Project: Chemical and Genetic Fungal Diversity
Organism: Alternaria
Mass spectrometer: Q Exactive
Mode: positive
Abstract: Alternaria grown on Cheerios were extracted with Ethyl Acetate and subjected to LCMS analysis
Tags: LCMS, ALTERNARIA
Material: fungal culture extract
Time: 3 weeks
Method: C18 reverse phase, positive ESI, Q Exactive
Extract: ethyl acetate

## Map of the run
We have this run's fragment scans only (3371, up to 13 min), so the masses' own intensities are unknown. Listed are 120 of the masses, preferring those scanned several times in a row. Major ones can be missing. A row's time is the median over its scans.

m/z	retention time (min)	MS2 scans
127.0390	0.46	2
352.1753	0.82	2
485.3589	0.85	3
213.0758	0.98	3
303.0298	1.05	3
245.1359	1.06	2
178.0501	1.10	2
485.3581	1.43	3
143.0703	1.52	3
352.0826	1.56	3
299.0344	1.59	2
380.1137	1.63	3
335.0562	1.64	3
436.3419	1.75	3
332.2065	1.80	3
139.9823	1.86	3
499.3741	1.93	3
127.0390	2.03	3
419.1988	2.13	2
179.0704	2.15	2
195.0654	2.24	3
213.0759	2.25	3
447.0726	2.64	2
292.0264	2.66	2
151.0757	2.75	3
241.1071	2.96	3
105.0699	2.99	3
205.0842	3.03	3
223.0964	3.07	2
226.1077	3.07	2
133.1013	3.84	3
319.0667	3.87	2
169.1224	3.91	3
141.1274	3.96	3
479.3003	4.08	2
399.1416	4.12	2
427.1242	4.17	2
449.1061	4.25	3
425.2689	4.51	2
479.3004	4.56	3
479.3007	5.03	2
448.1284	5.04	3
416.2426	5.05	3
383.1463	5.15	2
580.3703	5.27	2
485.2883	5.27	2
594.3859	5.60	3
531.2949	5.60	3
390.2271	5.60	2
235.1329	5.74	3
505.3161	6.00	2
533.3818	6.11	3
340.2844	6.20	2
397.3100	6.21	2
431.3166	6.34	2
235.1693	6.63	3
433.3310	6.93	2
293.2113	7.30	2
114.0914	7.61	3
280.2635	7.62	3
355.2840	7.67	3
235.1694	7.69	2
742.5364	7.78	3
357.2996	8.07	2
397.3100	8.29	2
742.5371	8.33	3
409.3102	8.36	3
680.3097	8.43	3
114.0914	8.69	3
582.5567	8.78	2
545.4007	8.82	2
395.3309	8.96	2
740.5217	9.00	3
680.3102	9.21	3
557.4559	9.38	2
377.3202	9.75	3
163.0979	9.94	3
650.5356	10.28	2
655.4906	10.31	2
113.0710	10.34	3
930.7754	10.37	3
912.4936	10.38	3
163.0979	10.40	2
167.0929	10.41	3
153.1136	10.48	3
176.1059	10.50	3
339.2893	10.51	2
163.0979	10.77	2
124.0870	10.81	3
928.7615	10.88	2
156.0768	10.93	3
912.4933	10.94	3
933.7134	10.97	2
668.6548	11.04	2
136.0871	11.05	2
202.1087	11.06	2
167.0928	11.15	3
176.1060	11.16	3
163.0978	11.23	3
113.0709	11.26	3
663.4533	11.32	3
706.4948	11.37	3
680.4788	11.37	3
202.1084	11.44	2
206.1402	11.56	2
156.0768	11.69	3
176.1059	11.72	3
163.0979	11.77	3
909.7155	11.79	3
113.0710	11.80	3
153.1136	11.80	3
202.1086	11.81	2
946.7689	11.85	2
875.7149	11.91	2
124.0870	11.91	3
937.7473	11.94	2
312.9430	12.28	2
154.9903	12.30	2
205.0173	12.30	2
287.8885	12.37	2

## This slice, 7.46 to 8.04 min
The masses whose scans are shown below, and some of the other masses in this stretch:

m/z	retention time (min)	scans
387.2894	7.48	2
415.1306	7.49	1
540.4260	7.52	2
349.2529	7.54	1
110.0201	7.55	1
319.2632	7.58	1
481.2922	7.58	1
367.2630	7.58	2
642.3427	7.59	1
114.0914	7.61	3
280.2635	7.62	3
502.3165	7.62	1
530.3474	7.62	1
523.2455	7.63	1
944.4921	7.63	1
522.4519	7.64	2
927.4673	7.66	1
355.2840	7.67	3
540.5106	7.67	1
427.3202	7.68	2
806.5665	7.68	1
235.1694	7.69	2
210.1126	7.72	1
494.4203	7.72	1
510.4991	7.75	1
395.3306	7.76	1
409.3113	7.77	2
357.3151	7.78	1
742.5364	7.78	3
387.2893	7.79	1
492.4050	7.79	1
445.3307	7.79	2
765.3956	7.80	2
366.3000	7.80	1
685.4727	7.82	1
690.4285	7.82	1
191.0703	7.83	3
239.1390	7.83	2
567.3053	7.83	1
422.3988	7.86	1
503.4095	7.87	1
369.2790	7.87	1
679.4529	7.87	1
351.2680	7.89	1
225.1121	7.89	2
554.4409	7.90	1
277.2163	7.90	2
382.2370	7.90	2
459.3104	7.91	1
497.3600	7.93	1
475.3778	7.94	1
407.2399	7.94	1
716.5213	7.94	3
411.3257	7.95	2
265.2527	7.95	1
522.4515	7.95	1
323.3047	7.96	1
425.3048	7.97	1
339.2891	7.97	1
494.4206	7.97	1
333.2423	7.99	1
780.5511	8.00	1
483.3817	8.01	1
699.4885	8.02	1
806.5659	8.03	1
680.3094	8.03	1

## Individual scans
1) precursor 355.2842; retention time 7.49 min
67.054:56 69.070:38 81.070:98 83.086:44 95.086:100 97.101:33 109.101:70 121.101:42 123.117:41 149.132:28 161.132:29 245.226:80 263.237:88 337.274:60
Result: Likely formula C21H38O4 ([M+H]+, ion C21H39O4+). Estimated probability 0.97.
Fragment ions: 337.274 C21H37O3+ loss of H2O; 263.237 C18H31O+ loss of C3H8O3; 245.226 C18H29+; 161.132 C12H17+; 149.132 C11H17+; 123.117 C9H15+; 121.101 C9H13+; 109.101 C8H13+; 97.101 C7H13+; 95.086 C7H11+; 83.086 C6H11+; 81.070 C6H9+; 69.070 C5H9+; 67.054 C5H7+

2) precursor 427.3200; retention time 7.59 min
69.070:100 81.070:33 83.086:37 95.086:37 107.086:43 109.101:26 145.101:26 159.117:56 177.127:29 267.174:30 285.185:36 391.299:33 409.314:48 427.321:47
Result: The ion is C28H43O3+. Estimated probability 1.00.
Fragment ions: 427.321 precursor; 391.299 C28H39O+ loss of 2 H2O; 285.185 C19H25O2+; 267.174 C19H23O+; 177.127 C12H17O+; 159.117 C12H15+; 145.101 C11H13+; 109.101 C8H13+; 107.086 C8H11+; 95.086 C7H11+; 83.086 C6H11+; 81.070 C6H9+; 69.070 C5H9+

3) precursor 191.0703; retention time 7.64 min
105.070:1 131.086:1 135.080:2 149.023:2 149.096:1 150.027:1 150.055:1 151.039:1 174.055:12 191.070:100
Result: Probably not a sample metabolite as such: calcium adduct ion, CaC5H15N2O3+. Estimated probability 0.74.

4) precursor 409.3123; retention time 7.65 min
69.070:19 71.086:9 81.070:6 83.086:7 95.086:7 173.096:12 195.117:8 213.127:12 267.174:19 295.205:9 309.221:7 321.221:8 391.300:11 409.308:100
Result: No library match. No confident formula. Low-mass fragments fit 95.086 C7H11+, 83.086 C6H11+, 81.070 C6H9+, 71.086 C5H11+, 69.070 C5H9+.

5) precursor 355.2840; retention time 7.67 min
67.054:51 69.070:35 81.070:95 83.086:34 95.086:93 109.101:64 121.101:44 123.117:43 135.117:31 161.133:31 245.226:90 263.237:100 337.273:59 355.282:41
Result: Likely formula C21H38O4 ([M+H]+, ion C21H39O4+). Estimated probability 0.97.
Fragment ions: 355.282 precursor; 337.273 C21H37O3+ loss of H2O; 263.237 C18H31O+ loss of C3H8O3; 245.226 C18H29+; 161.133 C12H17+; 135.117 C10H15+; 123.117 C9H15+; 121.101 C9H13+; 109.101 C8H13+; 95.086 C7H11+; 83.086 C6H11+; 81.070 C6H9+; 69.070 C5H9+; 67.054 C5H7+

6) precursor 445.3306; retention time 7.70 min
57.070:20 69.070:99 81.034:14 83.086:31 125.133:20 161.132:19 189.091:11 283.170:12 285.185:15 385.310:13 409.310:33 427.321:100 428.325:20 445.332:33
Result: The ion is C28H45O4+. Estimated probability 1.00.
Fragment ions: 445.332 precursor; 427.321 C28H43O3+ loss of H2O; 409.310 C28H41O2+ loss of 2 H2O; 385.310 C26H41O2+ loss of C2H4O2; 285.185 C19H25O2+; 189.091 C12H13O2+; 161.132 C12H17+; 125.133 C9H17+; 83.086 C6H11+; 81.034 C5H5O+; 69.070 C5H9+; 57.070 C4H9+

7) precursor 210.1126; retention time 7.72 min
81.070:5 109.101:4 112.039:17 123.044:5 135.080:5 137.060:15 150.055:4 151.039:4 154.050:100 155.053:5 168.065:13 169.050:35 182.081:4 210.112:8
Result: Likely formula C11H15NO3 ([M+H]+, ion C11H16NO3+). Estimated probability 0.80.
Fragment ions: 210.112 precursor; 182.081 C9H12NO3+ loss of C2H4; 168.065 C8H10NO3+ loss of C3H6; 154.050 C7H8NO3+ loss of C4H8; 151.039 C8H7O3+ loss of C3H9N; 150.055 C8H8NO2+ loss of C3H8O; 137.060 C8H9O2+ loss of C3H7NO; 135.080 C9H11O+ loss of C2H5NO2; 123.044 C7H7O2+ loss of C4H9NO; 112.039 C5H6NO2+ loss of C6H10O; 81.070 C6H9+

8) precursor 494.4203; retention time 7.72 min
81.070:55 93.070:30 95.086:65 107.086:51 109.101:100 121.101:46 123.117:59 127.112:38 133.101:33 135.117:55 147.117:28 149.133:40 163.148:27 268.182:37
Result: The ion is C30H56NO4+. Estimated probability 0.99. Class: Prenol lipids.
Fragment ions: 268.182 C19H24O+•; 163.148 C12H19+; 149.133 C11H17+; 147.117 C11H15+; 135.117 C10H15+; 133.101 C10H13+; 127.112 C8H15O+; 123.117 C9H15+; 121.101 C9H13+; 109.101 C8H13+; 107.086 C8H11+; 95.086 C7H11+; 93.070 C7H9+; 81.070 C6H9+

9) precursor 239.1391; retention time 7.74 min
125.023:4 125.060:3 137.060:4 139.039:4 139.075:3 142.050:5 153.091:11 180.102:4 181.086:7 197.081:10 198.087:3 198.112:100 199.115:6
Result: Tentative composition C12H19N2O3+. Estimated probability 0.87.
Fragment ions: 198.112 C10H16NO3+ loss of C2H3N; 181.086 C10H13O3+ loss of C2H6N2; 153.091 C9H13O2+ loss of C3H6N2O; 142.050 C6H8NO3+ loss of C6H11N; 125.023 C6H5O3+

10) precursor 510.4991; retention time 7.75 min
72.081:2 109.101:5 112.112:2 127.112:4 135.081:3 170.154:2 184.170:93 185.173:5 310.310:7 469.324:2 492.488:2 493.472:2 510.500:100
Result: Likely formula C31H63N3O2 ([M+H]+, ion C31H64N3O2+). Estimated probability 0.98. Class: Fatty Acyls.
Candidates for C31H63N3O2 [M+H]+, with the chance of each: 0.20 CCCCCCCCCCCCCCCC(=O)NCCCCNCCCNC(=O)CCCCCCC (in silico); 0.80 not listed
Fragment ions: 510.500 precursor; 310.310 C20H40NO+; 184.170 C11H22NO+; 127.112 C8H15O+; 109.101 C8H13+

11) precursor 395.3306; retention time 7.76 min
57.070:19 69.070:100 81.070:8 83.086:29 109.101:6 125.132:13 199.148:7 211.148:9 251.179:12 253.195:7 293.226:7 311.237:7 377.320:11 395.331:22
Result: The ion is C28H43O+. Estimated probability 1.00. Class: Steroids and steroid derivatives.
Fragment ions: 395.331 precursor; 377.320 C28H41+ loss of H2O; 311.237 C22H31O+ loss of C6H12; 293.226 C22H29+; 253.195 C19H25+; 251.179 C19H23+; 211.148 C16H19+; 199.148 C15H19+; 125.132 C9H17+; 109.101 C8H13+; 83.086 C6H11+; 81.070 C6H9+; 69.070 C5H9+; 57.070 C4H9+

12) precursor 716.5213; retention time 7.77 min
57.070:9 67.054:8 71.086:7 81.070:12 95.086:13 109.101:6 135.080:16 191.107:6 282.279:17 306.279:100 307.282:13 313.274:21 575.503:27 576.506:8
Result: [M+H]+ of PE 34:2, C39H74NO8P. Estimated probability 0.94.
Fragment ions: 575.503 C37H67O4+; 313.274 C19H37O3+; 306.279 C20H36NO+; 282.279 C18H36NO+; 191.107 C12H15O2+; 135.080 C9H11O+; 109.101 C8H13+; 95.086 C7H11+; 81.070 C6H9+; 71.086 C5H11+; 67.054 C5H7+; 57.070 C4H9+

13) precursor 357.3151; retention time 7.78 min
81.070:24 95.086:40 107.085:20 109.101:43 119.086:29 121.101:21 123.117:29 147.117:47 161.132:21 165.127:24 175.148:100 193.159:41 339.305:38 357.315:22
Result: Likely formula C25H40O ([M+H]+, ion C25H41O+). Estimated probability 0.82.
Fragment ions: 357.315 precursor; 339.305 C25H39+ loss of H2O; 193.159 C13H21O+; 175.148 C13H19+; 165.127 C11H17O+; 161.132 C12H17+; 147.117 C11H15+; 123.117 C9H15+; 121.101 C9H13+; 119.086 C9H11+; 109.101 C8H13+; 107.085 C8H11+; 95.086 C7H11+; 81.070 C6H9+

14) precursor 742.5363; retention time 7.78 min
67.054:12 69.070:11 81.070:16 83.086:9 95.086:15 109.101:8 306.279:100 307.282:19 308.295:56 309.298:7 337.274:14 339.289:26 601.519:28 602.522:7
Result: Tentatively LNAPE 18:1/N-18:2, CCCCCC=CCC=CCCCCCCCC(=O)NCCOP(=O)(O)OCC(O)COC(=O)CCCCCCCC=CCCCCCCCC or a related isomer (C41H76NO8P, [M+H]+). Estimated probability 0.56. Class: Glycerophospholipids.
Fragment ions: 601.519 C39H69O4+; 339.289 C21H39O3+; 337.274 C21H37O3+; 308.295 C20H38NO+; 306.279 C20H36NO+; 109.101 C8H13+; 95.086 C7H11+; 83.086 C6H11+; 81.070 C6H9+; 69.070 C5H9+; 67.054 C5H7+

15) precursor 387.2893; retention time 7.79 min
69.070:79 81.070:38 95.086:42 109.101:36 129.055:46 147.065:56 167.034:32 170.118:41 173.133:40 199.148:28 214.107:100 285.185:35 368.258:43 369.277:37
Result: The ion is C25H39O3+. Estimated probability 0.94.
Fragment ions: 285.185 C19H25O2+; 199.148 C15H19+; 173.133 C13H17+; 129.055 C6H9O3+; 109.101 C8H13+; 95.086 C7H11+; 81.070 C6H9+; 69.070 C5H9+

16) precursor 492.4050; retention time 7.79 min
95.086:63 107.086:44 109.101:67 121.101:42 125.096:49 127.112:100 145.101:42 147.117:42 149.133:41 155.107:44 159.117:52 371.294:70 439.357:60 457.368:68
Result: Likely formula C30H50O4 ([M+NH4]+, ion C30H54NO4+). Estimated probability 0.93.
Fragment ions: 457.368 C30H49O3+ loss of H2O + NH3; 439.357 C30H47O2+ loss of 2 H2O + NH3; 159.117 C12H15+; 155.107 C9H15O2+; 149.133 C11H17+; 147.117 C11H15+; 145.101 C11H13+; 127.112 C8H15O+; 125.096 C8H13O+; 121.101 C9H13+; 109.101 C8H13+; 107.086 C8H11+; 95.086 C7H11+

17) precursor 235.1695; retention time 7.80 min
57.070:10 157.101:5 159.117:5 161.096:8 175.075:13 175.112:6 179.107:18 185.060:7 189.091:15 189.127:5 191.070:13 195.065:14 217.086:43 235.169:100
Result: Likely formula C15H22O2 ([M+H]+, ion C15H23O2+).

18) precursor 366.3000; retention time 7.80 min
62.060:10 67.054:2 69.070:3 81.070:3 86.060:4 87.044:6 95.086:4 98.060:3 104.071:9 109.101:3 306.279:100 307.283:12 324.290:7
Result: Likely formula C22H39NO3 ([M+H]+, ion C22H40NO3+). Estimated probability 0.84. Class: Fatty Acyls.
Candidates for C22H39NO3 [M+H]+, with the chance of each: 0.22 CCCCCC=CCC=CCCCCCCCC(=O)NCCOC(C)=O (in silico); 0.78 not listed
Fragment ions: 324.290 C20H38NO2+ loss of C2H2O; 306.279 C20H36NO+ loss of C2H4O2; 104.071 C4H10NO2+; 87.044 C4H7O2+; 62.060 C2H8NO+

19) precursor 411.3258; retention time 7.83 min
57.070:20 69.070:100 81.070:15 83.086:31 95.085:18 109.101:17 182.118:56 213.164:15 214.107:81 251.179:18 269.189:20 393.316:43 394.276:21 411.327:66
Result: The ion is C28H43O2+. This scan alone may not settle the call. Estimated probability 0.92.
Fragment ions: 411.327 precursor; 393.316 C28H41O+ loss of H2O; 269.189 C19H25O+; 251.179 C19H23+; 213.164 C16H21+; 109.101 C8H13+; 95.085 C7H11+; 83.086 C6H11+; 81.070 C6H9+; 69.070 C5H9+; 57.070 C4H9+

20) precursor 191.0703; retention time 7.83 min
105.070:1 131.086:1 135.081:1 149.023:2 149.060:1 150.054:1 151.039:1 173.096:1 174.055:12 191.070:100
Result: The ion is C11H11O3+. May be an in-source fragment.

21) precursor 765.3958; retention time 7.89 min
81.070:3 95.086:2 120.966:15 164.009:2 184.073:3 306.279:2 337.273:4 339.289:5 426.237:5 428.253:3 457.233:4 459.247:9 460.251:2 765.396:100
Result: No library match. No confident formula. Low-mass fragments fit 95.086 C7H11+, 81.070 C6H9+.

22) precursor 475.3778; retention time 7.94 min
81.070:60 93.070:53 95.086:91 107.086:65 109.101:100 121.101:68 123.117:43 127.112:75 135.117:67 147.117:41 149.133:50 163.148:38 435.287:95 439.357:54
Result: Likely formula C30H50O4 ([M+H]+, ion C30H51O4+). Estimated probability 0.71.
Fragment ions: 439.357 C30H47O2+ loss of 2 H2O; 163.148 C12H19+; 149.133 C11H17+; 147.117 C11H15+; 135.117 C10H15+; 127.112 C8H15O+; 123.117 C9H15+; 121.101 C9H13+; 109.101 C8H13+; 107.086 C8H11+; 95.086 C7H11+; 93.070 C7H9+; 81.070 C6H9+

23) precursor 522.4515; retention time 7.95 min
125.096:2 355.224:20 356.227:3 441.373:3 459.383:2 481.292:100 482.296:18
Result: Tentative composition C32H60NO4+. This scan alone may not settle the call. Some main peaks are unassigned, so the spectrum may be mixed.

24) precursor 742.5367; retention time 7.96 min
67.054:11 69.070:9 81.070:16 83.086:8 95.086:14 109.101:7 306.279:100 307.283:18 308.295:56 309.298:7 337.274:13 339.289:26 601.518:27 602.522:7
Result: Tentatively LNAPE 18:1/N-18:2, CCCCCC=CCC=CCCCCCCCC(=O)NCCOP(=O)(O)OCC(O)COC(=O)CCCCCCCC=CCCCCCCCC or a related isomer (C41H76NO8P, [M+H]+). Estimated probability 0.56. Class: Glycerophospholipids.
Fragment ions: 601.518 C39H69O4+; 339.289 C21H39O3+; 337.274 C21H37O3+; 308.295 C20H38NO+; 306.279 C20H36NO+; 109.101 C8H13+; 95.086 C7H11+; 83.086 C6H11+; 81.070 C6H9+; 69.070 C5H9+; 67.054 C5H7+

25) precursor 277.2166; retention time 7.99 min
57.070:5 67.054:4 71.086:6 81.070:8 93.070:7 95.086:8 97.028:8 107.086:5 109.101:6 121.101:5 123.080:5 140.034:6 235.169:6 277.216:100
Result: The ion is C18H29O2+. Estimated probability 1.00.
Fragment ions: 277.216 precursor; 235.169 C15H23O2+ loss of C3H6; 123.080 C8H11O+; 121.101 C9H13+; 109.101 C8H13+; 107.086 C8H11+; 97.028 C5H5O2+; 95.086 C7H11+; 93.070 C7H9+; 81.070 C6H9+; 71.086 C5H11+; 67.054 C5H7+; 57.070 C4H9+

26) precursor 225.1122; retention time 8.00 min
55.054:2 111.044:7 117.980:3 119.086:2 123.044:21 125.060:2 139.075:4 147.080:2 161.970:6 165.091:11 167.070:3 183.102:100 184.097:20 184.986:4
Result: Likely formula C12H16O4 ([M+H]+, ion C12H17O4+). Estimated probability 0.97.
Fragment ions: 183.102 C10H15O3+ loss of C2H2O; 165.091 C10H13O2+ loss of C2H4O2; 123.044 C7H7O2+; 111.044 C6H7O2+

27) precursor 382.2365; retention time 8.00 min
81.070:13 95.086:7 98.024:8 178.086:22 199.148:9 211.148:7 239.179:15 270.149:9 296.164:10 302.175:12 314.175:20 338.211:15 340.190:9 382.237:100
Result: The ion is C24H32NO3+. Estimated probability 1.00.
Fragment ions: 382.237 precursor; 340.190 C21H26NO3+ loss of C3H6; 338.211 C22H28NO2+ loss of C2H4O; 314.175 C19H24NO3+ loss of C5H8; 302.175 C18H24NO3+ loss of C6H8; 296.164 C19H22NO2+ loss of C5H10O; 270.149 C17H20NO2+; 239.179 C18H23+; 211.148 C16H19+; 199.148 C15H19+; 178.086 C10H12NO2+; 98.024 C4H4NO2+; 95.086 C7H11+; 81.070 C6H9+

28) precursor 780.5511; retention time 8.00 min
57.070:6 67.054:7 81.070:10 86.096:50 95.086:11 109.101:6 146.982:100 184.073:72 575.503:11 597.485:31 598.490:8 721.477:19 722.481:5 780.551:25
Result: Likely formula C42H80NO8P ([M+Na]+, ion C42H80NNaO8P+). Estimated probability 0.96. Class: Glycerophospholipids.
Fragment ions: 780.551 precursor; 721.477 C39H71NaO8P+ loss of C3H9N; 146.982 C2H5NaO4P+; 109.101 C8H13+; 95.086 C7H11+; 86.096 C5H12N+; 81.070 C6H9+; 67.054 C5H7+; 57.070 C4H9+

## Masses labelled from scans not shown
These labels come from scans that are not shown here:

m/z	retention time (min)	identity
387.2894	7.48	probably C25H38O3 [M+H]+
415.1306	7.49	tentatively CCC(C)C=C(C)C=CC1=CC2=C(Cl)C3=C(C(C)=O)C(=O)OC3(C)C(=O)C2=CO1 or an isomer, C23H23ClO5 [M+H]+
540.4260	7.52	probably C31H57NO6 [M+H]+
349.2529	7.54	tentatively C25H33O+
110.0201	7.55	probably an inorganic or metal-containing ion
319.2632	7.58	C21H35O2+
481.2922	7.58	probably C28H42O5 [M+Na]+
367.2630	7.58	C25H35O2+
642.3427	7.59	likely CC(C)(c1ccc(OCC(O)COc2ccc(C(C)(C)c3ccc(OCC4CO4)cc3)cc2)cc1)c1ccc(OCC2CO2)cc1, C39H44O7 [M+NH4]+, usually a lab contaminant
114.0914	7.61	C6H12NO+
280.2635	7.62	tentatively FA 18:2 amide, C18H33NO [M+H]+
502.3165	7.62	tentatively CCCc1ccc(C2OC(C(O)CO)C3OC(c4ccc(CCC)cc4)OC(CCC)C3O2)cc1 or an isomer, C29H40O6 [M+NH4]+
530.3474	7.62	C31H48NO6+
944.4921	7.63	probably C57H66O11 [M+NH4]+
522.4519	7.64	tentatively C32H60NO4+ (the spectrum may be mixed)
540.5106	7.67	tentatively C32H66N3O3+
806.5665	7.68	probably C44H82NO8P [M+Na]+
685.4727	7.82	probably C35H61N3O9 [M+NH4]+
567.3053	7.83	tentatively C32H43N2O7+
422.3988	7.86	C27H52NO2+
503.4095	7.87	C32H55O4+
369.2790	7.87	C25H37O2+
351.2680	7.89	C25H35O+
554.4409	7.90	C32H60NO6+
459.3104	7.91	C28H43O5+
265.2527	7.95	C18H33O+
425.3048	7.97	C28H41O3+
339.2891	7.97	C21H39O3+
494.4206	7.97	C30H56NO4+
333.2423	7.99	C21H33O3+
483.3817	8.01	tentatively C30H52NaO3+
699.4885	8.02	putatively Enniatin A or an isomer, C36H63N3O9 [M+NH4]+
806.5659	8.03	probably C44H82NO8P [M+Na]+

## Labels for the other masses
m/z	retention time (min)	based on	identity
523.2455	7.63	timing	probably [M+K]+ of the molecule that gives 502.3165 (C29H40O6)
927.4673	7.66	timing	probably [M+H]+ of the molecule that gives 944.4921 (C57H66O11)
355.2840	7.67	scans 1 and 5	probably C21H38O4 [M+H]+
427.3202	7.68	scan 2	C28H43O3+
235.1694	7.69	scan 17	probably C15H22O2 [M+H]+
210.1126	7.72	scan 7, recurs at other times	probably C11H15NO3 [M+H]+ (perhaps background, or a peak's tail)
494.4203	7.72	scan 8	C30H56NO4+
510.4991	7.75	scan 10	probably C31H63N3O2 [M+H]+
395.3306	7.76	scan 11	C28H43O+
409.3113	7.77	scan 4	no label
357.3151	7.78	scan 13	probably C25H40O [M+H]+
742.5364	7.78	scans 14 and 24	tentatively LNAPE 18:1/N-18:2 or an isomer, C41H76NO8P [M+H]+
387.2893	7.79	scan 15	C25H39O3+
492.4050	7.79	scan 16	probably C30H50O4 [M+NH4]+
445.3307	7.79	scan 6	C28H45O4+
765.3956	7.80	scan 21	no label
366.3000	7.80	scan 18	probably C22H39NO3 [M+H]+
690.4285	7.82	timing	probably [M+Na]+ of the molecule that gives 685.4727 (C35H61N3O9)
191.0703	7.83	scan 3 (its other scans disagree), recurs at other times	probably a calcium adduct ion (perhaps background, or a peak's tail)
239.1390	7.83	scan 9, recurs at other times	tentatively C12H19N2O3+ (perhaps background, or a peak's tail)
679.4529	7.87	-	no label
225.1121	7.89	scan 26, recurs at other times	probably C12H16O4 [M+H]+ (perhaps background, or a peak's tail)
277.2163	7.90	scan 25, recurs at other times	C18H29O2+ (perhaps background, or a peak's tail)
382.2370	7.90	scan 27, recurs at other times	C24H32NO3+ (perhaps background, or a peak's tail)
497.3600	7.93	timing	probably [M+Na]+ of the molecule that gives 475.3778 (C30H50O4)
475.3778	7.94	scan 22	probably C30H50O4 [M+H]+
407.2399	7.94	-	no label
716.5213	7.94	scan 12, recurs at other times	PE 34:2, C39H74NO8P [M+H]+ (perhaps background, or a peak's tail)
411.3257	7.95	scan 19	probably C28H43O2+
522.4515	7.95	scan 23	tentatively C32H60NO4+ (the spectrum may be mixed)
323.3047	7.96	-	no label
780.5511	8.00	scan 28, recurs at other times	probably C42H80NO8P [M+Na]+ (perhaps background, or a peak's tail)
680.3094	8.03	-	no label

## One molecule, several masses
- At 7.62 min, 2 masses probably come from one molecule, tentatively CCCc1ccc(C2OC(C(O)CO)C3OC(c4ccc(CCC)cc4)OC(CCC)C3O2)cc1 or an isomer (C29H40O6): 502.3165 [M+NH4]+ and 523.2455 [M+K]+.
- At 7.63 min, 2 masses probably come from one molecule, C57H66O11: 944.4921 [M+NH4]+ and 927.4673 [M+H]+.
- At 7.82 min, 2 masses probably come from one molecule, C35H61N3O9: 685.4727 [M+NH4]+ and 690.4285 [M+Na]+.
- At 7.94 min, 2 masses probably come from one molecule, C30H50O4: 475.3778 [M+H]+ and 497.3600 [M+Na]+.